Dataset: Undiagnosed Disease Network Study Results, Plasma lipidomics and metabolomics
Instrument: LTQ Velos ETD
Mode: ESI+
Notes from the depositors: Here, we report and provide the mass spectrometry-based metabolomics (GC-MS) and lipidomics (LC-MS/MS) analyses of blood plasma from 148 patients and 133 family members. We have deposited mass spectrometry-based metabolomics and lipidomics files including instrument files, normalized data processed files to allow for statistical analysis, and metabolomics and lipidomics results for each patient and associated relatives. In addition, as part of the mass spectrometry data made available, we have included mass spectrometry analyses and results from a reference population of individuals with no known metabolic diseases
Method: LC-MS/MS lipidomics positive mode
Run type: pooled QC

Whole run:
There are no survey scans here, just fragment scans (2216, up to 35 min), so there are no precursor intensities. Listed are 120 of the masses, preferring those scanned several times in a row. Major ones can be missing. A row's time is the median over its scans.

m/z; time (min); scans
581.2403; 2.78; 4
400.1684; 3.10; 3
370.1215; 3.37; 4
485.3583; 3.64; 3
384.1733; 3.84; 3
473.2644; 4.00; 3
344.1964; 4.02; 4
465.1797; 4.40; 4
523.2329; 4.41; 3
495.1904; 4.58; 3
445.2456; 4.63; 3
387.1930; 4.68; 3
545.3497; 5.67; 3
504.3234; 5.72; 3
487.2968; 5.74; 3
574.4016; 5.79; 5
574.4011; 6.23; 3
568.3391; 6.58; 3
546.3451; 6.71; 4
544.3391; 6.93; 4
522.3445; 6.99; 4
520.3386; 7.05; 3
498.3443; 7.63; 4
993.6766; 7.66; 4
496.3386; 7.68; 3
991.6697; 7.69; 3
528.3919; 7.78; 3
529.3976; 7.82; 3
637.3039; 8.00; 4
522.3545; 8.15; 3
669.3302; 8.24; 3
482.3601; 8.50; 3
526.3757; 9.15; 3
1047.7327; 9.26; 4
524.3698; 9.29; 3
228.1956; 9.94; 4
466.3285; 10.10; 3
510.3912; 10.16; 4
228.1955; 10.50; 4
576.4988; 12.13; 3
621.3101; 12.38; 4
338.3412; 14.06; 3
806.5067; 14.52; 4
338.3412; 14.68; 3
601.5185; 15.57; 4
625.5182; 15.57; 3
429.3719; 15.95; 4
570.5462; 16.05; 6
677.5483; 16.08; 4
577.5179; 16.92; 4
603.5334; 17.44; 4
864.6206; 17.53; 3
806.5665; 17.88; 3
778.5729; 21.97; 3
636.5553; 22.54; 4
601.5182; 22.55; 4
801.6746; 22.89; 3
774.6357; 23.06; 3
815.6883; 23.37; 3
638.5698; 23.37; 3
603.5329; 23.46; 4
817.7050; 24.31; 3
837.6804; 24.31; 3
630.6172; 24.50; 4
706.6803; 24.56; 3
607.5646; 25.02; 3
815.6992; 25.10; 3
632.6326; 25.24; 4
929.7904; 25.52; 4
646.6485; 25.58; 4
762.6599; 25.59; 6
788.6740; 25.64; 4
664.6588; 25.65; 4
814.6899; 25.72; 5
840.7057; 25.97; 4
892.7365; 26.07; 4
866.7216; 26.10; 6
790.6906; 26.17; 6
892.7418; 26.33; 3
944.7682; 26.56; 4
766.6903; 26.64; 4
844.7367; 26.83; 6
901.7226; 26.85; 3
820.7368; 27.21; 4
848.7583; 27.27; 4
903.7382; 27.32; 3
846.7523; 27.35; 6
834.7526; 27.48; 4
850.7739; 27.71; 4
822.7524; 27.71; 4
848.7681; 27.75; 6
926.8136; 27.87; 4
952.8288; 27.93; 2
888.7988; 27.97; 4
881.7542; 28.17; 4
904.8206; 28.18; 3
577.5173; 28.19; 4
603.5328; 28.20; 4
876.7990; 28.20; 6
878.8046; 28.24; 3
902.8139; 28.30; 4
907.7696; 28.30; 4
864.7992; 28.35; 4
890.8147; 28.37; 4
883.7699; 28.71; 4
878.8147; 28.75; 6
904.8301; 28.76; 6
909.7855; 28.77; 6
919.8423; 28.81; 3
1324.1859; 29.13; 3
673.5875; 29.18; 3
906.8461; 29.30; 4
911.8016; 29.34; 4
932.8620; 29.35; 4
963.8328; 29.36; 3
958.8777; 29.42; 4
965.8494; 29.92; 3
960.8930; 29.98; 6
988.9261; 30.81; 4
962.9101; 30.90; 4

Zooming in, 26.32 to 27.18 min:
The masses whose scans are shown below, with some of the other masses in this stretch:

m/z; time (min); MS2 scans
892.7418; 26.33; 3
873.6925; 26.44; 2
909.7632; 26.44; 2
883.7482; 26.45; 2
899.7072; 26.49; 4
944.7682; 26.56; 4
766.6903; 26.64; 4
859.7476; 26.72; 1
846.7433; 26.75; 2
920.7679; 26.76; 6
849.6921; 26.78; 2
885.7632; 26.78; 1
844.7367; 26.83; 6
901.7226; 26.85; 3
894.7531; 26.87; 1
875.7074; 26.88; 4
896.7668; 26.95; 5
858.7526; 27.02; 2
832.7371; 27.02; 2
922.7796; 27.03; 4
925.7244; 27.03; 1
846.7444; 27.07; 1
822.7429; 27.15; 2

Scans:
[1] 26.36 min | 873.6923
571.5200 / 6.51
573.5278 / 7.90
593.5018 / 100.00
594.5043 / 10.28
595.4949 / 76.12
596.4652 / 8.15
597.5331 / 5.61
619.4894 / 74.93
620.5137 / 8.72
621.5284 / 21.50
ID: Best ion formula, uncertain: C55H94NaO6+. (p = 0.76). Class: Glycerolipids. This scan alone may not settle the call.
Annotated peaks:
619.4894 C36H68NaO6+
595.4949 C36H67O6+

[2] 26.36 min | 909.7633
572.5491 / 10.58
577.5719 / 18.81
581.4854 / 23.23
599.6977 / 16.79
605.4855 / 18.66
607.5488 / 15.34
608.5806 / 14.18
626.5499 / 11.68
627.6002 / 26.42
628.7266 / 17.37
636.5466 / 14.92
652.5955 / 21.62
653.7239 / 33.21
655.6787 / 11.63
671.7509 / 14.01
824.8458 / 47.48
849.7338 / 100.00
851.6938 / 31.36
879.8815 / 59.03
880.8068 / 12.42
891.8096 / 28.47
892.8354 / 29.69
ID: Composition C57H101N2O6+; not identified further. Another ion of the same compound would help confirm this.

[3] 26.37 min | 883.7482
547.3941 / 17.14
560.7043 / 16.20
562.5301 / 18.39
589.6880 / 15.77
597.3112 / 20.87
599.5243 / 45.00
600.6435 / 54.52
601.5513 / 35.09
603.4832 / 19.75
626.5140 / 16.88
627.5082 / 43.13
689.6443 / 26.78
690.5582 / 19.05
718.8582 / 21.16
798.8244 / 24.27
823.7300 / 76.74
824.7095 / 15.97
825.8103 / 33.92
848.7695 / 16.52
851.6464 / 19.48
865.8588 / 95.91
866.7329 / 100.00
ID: Composition C55H99N2O6+; not identified further. Another ion of the same compound would help confirm this.

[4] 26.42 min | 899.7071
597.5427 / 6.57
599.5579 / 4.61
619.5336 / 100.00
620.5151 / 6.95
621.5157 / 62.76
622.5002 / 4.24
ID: Best ion formula, uncertain: C57H96NaO6+. Another ion of the same compound would help confirm this.

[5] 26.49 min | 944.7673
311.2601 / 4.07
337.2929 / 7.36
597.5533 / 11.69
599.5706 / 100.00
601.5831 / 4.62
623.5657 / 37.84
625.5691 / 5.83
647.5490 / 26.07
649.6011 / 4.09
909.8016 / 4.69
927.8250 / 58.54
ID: Best ion formula, uncertain: C61H102NO6+. This scan alone may not settle the call.

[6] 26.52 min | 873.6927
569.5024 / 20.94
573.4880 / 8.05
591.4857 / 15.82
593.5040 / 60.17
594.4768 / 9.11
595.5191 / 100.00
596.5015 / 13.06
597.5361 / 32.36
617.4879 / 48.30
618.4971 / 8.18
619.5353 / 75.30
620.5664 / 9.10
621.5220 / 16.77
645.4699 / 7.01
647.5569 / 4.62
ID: Best ion formula, uncertain: C55H94NaO6+.
Annotated peaks:
647.5569 C39H76NaO5+
617.4879 C40H66NaO3+
573.4880 C37H65O4+

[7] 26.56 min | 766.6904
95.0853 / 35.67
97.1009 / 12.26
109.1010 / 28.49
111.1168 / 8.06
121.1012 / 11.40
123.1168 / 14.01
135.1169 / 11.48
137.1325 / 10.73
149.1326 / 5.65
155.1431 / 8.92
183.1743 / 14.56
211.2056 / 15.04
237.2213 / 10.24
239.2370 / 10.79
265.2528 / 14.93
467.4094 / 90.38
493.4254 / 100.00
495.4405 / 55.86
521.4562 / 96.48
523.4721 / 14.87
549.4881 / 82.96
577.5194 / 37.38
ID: Level 3: TG 44:1 | C47H88O6 | [M+NH4]+. Only the total of carbons and double bonds is known.
Annotated peaks:
577.5194 C37H69O4+
549.4881 C35H65O4+
523.4721 C33H63O4+
521.4562 C33H61O4+
495.4405 C31H59O4+
493.4254 C31H57O4+
467.4094 C29H55O4+
265.2528 C18H33O+
239.2370 C16H31O+
237.2213 C16H29O+
211.2056 C14H27O+
183.1743 C12H23O+
155.1431 C10H19O+
149.1326 C11H17+
137.1325 C10H17+
135.1169 C10H15+
123.1168 C9H15+
121.1012 C9H13+
111.1168 C8H15+
109.1010 C8H13+
97.1009 C7H13+
95.0853 C7H11+

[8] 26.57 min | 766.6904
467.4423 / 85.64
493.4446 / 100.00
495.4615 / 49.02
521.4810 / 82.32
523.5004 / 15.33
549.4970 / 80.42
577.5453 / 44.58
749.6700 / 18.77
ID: Best ion formula, uncertain: C47H92NO6+.

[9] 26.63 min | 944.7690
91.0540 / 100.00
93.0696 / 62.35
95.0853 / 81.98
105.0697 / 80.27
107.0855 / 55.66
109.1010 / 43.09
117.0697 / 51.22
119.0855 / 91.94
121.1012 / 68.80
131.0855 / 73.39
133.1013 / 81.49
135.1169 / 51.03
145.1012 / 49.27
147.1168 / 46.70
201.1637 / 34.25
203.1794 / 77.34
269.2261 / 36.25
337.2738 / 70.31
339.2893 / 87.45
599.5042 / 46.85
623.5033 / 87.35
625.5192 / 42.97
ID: Level 3: TG 58:10 | C61H98O6 | [M+NH4]+.
Annotated peaks:
625.5192 C41H69O4+
623.5033 C41H67O4+
599.5042 C39H67O4+
339.2893 C21H39O3+
337.2738 C21H37O3+
269.2261 C20H29+
203.1794 C15H23+
201.1637 C15H21+
147.1168 C11H15+
145.1012 C11H13+
135.1169 C10H15+
133.1013 C10H13+
131.0855 C10H11+
121.1012 C9H13+
119.0855 C9H11+
117.0697 C9H9+
109.1010 C8H13+
107.0855 C8H11+
105.0697 C8H9+
95.0853 C7H11+
93.0696 C7H9+
91.0540 C7H7+

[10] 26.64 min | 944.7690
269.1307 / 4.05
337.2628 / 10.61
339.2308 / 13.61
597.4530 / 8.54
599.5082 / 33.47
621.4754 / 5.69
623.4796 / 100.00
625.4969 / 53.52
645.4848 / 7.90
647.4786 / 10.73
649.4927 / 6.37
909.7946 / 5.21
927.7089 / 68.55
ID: Composition C61H102NO6+; not identified further. This scan alone may not settle the call. Much of the strong signal is not assigned to this ion.

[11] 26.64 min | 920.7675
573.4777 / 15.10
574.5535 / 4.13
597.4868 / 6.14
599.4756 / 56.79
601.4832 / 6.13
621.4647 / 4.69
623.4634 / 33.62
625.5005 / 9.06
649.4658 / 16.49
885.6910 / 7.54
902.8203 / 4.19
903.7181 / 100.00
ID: Best ion formula, uncertain: C59H102NO6+. Much of the strong signal is not assigned to this ion.

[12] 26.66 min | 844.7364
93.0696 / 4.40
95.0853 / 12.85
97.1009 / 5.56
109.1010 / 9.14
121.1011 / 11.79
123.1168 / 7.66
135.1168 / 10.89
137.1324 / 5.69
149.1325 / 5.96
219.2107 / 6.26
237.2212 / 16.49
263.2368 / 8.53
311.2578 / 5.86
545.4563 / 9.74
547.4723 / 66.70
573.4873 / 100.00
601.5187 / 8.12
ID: [M+NH4]+ of TG 50:4, C53H94O6 (rule-based lipid annotation).
Annotated peaks:
601.5187 C39H69O4+
573.4873 C37H65O4+
547.4723 C35H63O4+
545.4563 C35H61O4+
311.2578 C19H35O3+
263.2368 C18H31O+
237.2212 C16H29O+
219.2107 C16H27+
149.1325 C11H17+
137.1324 C10H17+
135.1168 C10H15+
123.1168 C9H15+
121.1011 C9H13+
109.1010 C8H13+
97.1009 C7H13+
95.0853 C7H11+
93.0696 C7H9+

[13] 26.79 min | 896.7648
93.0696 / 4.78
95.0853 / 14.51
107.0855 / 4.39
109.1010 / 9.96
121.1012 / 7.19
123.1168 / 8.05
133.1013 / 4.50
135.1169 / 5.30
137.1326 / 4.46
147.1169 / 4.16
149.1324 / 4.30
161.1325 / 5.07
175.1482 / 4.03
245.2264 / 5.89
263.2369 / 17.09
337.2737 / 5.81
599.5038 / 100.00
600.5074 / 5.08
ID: Level 3: TG 54:6 | C57H98O6 | [M+NH4]+.
Annotated peaks:
599.5038 C39H67O4+
337.2737 C21H37O3+
263.2369 C18H31O+
245.2264 C18H29+
175.1482 C13H19+
161.1325 C12H17+
149.1324 C11H17+
147.1169 C11H15+
137.1326 C10H17+
135.1169 C10H15+
133.1013 C10H13+
123.1168 C9H15+
121.1012 C9H13+
109.1010 C8H13+
107.0855 C8H11+
95.0853 C7H11+
93.0696 C7H9+

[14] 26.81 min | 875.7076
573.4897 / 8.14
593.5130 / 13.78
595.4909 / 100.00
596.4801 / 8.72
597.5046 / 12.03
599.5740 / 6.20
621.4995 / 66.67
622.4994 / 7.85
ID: Best ion formula, uncertain: C55H96NaO6+.
Annotated peaks:
597.5046 C34H70NaO6+

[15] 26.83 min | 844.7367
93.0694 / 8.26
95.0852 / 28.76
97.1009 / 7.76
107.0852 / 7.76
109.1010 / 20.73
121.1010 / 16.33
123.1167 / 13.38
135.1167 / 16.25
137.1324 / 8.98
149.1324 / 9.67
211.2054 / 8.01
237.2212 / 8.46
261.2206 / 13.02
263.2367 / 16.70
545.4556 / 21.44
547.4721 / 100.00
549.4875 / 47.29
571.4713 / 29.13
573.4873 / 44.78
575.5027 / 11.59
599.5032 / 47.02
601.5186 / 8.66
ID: Level 3: TG 50:4 | C53H94O6 | [M+NH4]+.
Annotated peaks:
601.5186 C39H69O4+
599.5032 C39H67O4+
575.5027 C37H67O4+
573.4873 C37H65O4+
571.4713 C37H63O4+
549.4875 C35H65O4+
547.4721 C35H63O4+
545.4556 C35H61O4+
263.2367 C18H31O+
261.2206 C18H29O+
237.2212 C16H29O+
211.2054 C14H27O+
149.1324 C11H17+
137.1324 C10H17+
135.1167 C10H15+
123.1167 C9H15+
121.1010 C9H13+
109.1010 C8H13+
107.0852 C8H11+
97.1009 C7H13+
95.0852 C7H11+
93.0694 C7H9+

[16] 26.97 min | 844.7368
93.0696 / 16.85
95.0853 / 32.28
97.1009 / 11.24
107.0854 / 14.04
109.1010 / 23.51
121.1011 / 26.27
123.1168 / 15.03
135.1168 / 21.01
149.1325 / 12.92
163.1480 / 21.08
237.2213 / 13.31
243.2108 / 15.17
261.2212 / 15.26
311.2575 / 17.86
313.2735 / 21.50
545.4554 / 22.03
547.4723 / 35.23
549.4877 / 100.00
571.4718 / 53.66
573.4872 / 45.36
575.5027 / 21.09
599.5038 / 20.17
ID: Level 3: TG 50:4 | C53H94O6 | [M+NH4]+. Sum composition; the individual chains are not resolved.
Annotated peaks:
599.5038 C39H67O4+
575.5027 C37H67O4+
573.4872 C37H65O4+
571.4718 C37H63O4+
549.4877 C35H65O4+
547.4723 C35H63O4+
545.4554 C35H61O4+
313.2735 C19H37O3+
311.2575 C19H35O3+
261.2212 C18H29O+
243.2108 C18H27+
237.2213 C16H29O+
163.1480 C12H19+
149.1325 C11H17+
135.1168 C10H15+
123.1168 C9H15+
121.1011 C9H13+
109.1010 C8H13+
107.0854 C8H11+
97.1009 C7H13+
95.0853 C7H11+
93.0696 C7H9+

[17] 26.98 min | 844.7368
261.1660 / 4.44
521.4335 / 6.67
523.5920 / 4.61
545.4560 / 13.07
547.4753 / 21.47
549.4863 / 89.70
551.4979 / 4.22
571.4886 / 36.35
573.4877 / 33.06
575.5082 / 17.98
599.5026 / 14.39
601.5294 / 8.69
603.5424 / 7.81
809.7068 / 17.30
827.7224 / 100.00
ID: triacylglycerol; TG 50:4; C53H94O6; [M+NH4]+. Only the total of carbons and double bonds is known.
Annotated peaks:
599.5026 C39H67O4+
573.4877 C37H65O4+
549.4863 C35H65O4+
545.4560 C35H61O4+

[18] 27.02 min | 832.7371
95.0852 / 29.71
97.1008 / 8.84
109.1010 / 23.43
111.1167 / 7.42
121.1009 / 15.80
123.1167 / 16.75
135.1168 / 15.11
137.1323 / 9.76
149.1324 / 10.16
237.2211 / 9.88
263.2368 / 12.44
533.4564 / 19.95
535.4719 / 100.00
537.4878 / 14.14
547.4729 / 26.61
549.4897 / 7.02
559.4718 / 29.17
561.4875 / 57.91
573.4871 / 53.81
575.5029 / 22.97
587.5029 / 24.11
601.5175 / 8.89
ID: Level 3: TG 49:3 | C52H94O6 | [M+NH4]+. Only the total of carbons and double bonds is known.
Annotated peaks:
601.5175 C39H69O4+
587.5029 C38H67O4+
575.5029 C37H67O4+
573.4871 C37H65O4+
561.4875 C36H65O4+
559.4718 C36H63O4+
547.4729 C35H63O4+
537.4878 C34H65O4+
535.4719 C34H63O4+
533.4564 C34H61O4+
263.2368 C18H31O+
237.2211 C16H29O+
149.1324 C11H17+
137.1323 C10H17+
135.1168 C10H15+
123.1167 C9H15+
121.1009 C9H13+
111.1167 C8H15+
109.1010 C8H13+
97.1008 C7H13+
95.0852 C7H11+

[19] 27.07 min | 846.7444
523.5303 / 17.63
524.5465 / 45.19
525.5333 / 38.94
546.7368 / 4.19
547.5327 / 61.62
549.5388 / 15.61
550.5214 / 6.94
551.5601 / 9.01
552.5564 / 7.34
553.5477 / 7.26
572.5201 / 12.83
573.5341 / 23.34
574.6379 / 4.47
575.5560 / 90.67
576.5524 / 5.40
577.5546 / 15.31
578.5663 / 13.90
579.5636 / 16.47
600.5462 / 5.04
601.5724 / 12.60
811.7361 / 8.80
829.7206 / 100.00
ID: Best ion formula, uncertain: C53H98NO6+. What was isolated is the M+2 isotope of that ion.

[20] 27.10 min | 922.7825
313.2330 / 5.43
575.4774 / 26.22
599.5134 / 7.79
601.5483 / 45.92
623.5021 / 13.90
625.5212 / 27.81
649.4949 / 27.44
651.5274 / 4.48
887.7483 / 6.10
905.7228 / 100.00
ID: Composition C59H104NO6+; not identified further. Much of the strong signal is not assigned to this ion.

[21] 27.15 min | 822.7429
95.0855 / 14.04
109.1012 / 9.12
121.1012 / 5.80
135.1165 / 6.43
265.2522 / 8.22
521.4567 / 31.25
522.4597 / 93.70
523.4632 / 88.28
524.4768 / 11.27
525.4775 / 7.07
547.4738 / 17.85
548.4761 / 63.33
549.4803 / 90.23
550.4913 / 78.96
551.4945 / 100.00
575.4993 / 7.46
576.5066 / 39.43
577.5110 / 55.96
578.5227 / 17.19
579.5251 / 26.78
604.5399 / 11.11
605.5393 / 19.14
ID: Best ion formula, uncertain: C51H98NO6+. What was isolated is the M+2 isotope of that ion.

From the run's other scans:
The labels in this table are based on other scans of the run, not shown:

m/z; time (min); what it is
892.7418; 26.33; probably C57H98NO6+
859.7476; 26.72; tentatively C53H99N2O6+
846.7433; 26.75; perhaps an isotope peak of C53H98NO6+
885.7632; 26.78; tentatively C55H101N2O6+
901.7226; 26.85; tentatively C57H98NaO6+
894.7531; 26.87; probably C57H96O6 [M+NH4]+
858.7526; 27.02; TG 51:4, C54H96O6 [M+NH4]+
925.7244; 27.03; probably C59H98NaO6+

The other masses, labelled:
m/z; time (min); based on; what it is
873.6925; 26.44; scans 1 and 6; tentatively C55H94NaO6+
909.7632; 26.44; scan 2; probably C57H101N2O6+
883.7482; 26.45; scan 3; probably C55H99N2O6+
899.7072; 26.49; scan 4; tentatively C57H96NaO6+
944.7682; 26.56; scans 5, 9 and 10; TG 58:10, C61H98O6 [M+NH4]+
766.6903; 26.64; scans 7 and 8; TG 44:1, C47H88O6 [M+NH4]+
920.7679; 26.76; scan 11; tentatively C59H102NO6+ (the spectrum may be mixed)
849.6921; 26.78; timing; probably [M+Na]+ of the molecule that gives 844.7367 (TG 50:4)
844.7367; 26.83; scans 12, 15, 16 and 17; TG 50:4, C53H94O6 [M+NH4]+
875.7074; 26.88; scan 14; tentatively C55H96NaO6+
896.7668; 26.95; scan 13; TG 54:6, C57H98O6 [M+NH4]+
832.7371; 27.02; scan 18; TG 49:3, C52H94O6 [M+NH4]+
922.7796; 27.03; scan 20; probably C59H104NO6+ (the spectrum may be mixed)
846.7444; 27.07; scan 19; perhaps an isotope peak of C53H98NO6+
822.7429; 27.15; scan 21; perhaps an isotope peak of C51H98NO6+

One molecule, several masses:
- At 26.83 min, 2 masses probably come from one molecule, TG 50:4 (C53H94O6): 844.7367 [M+NH4]+ and 849.6921 [M+Na]+.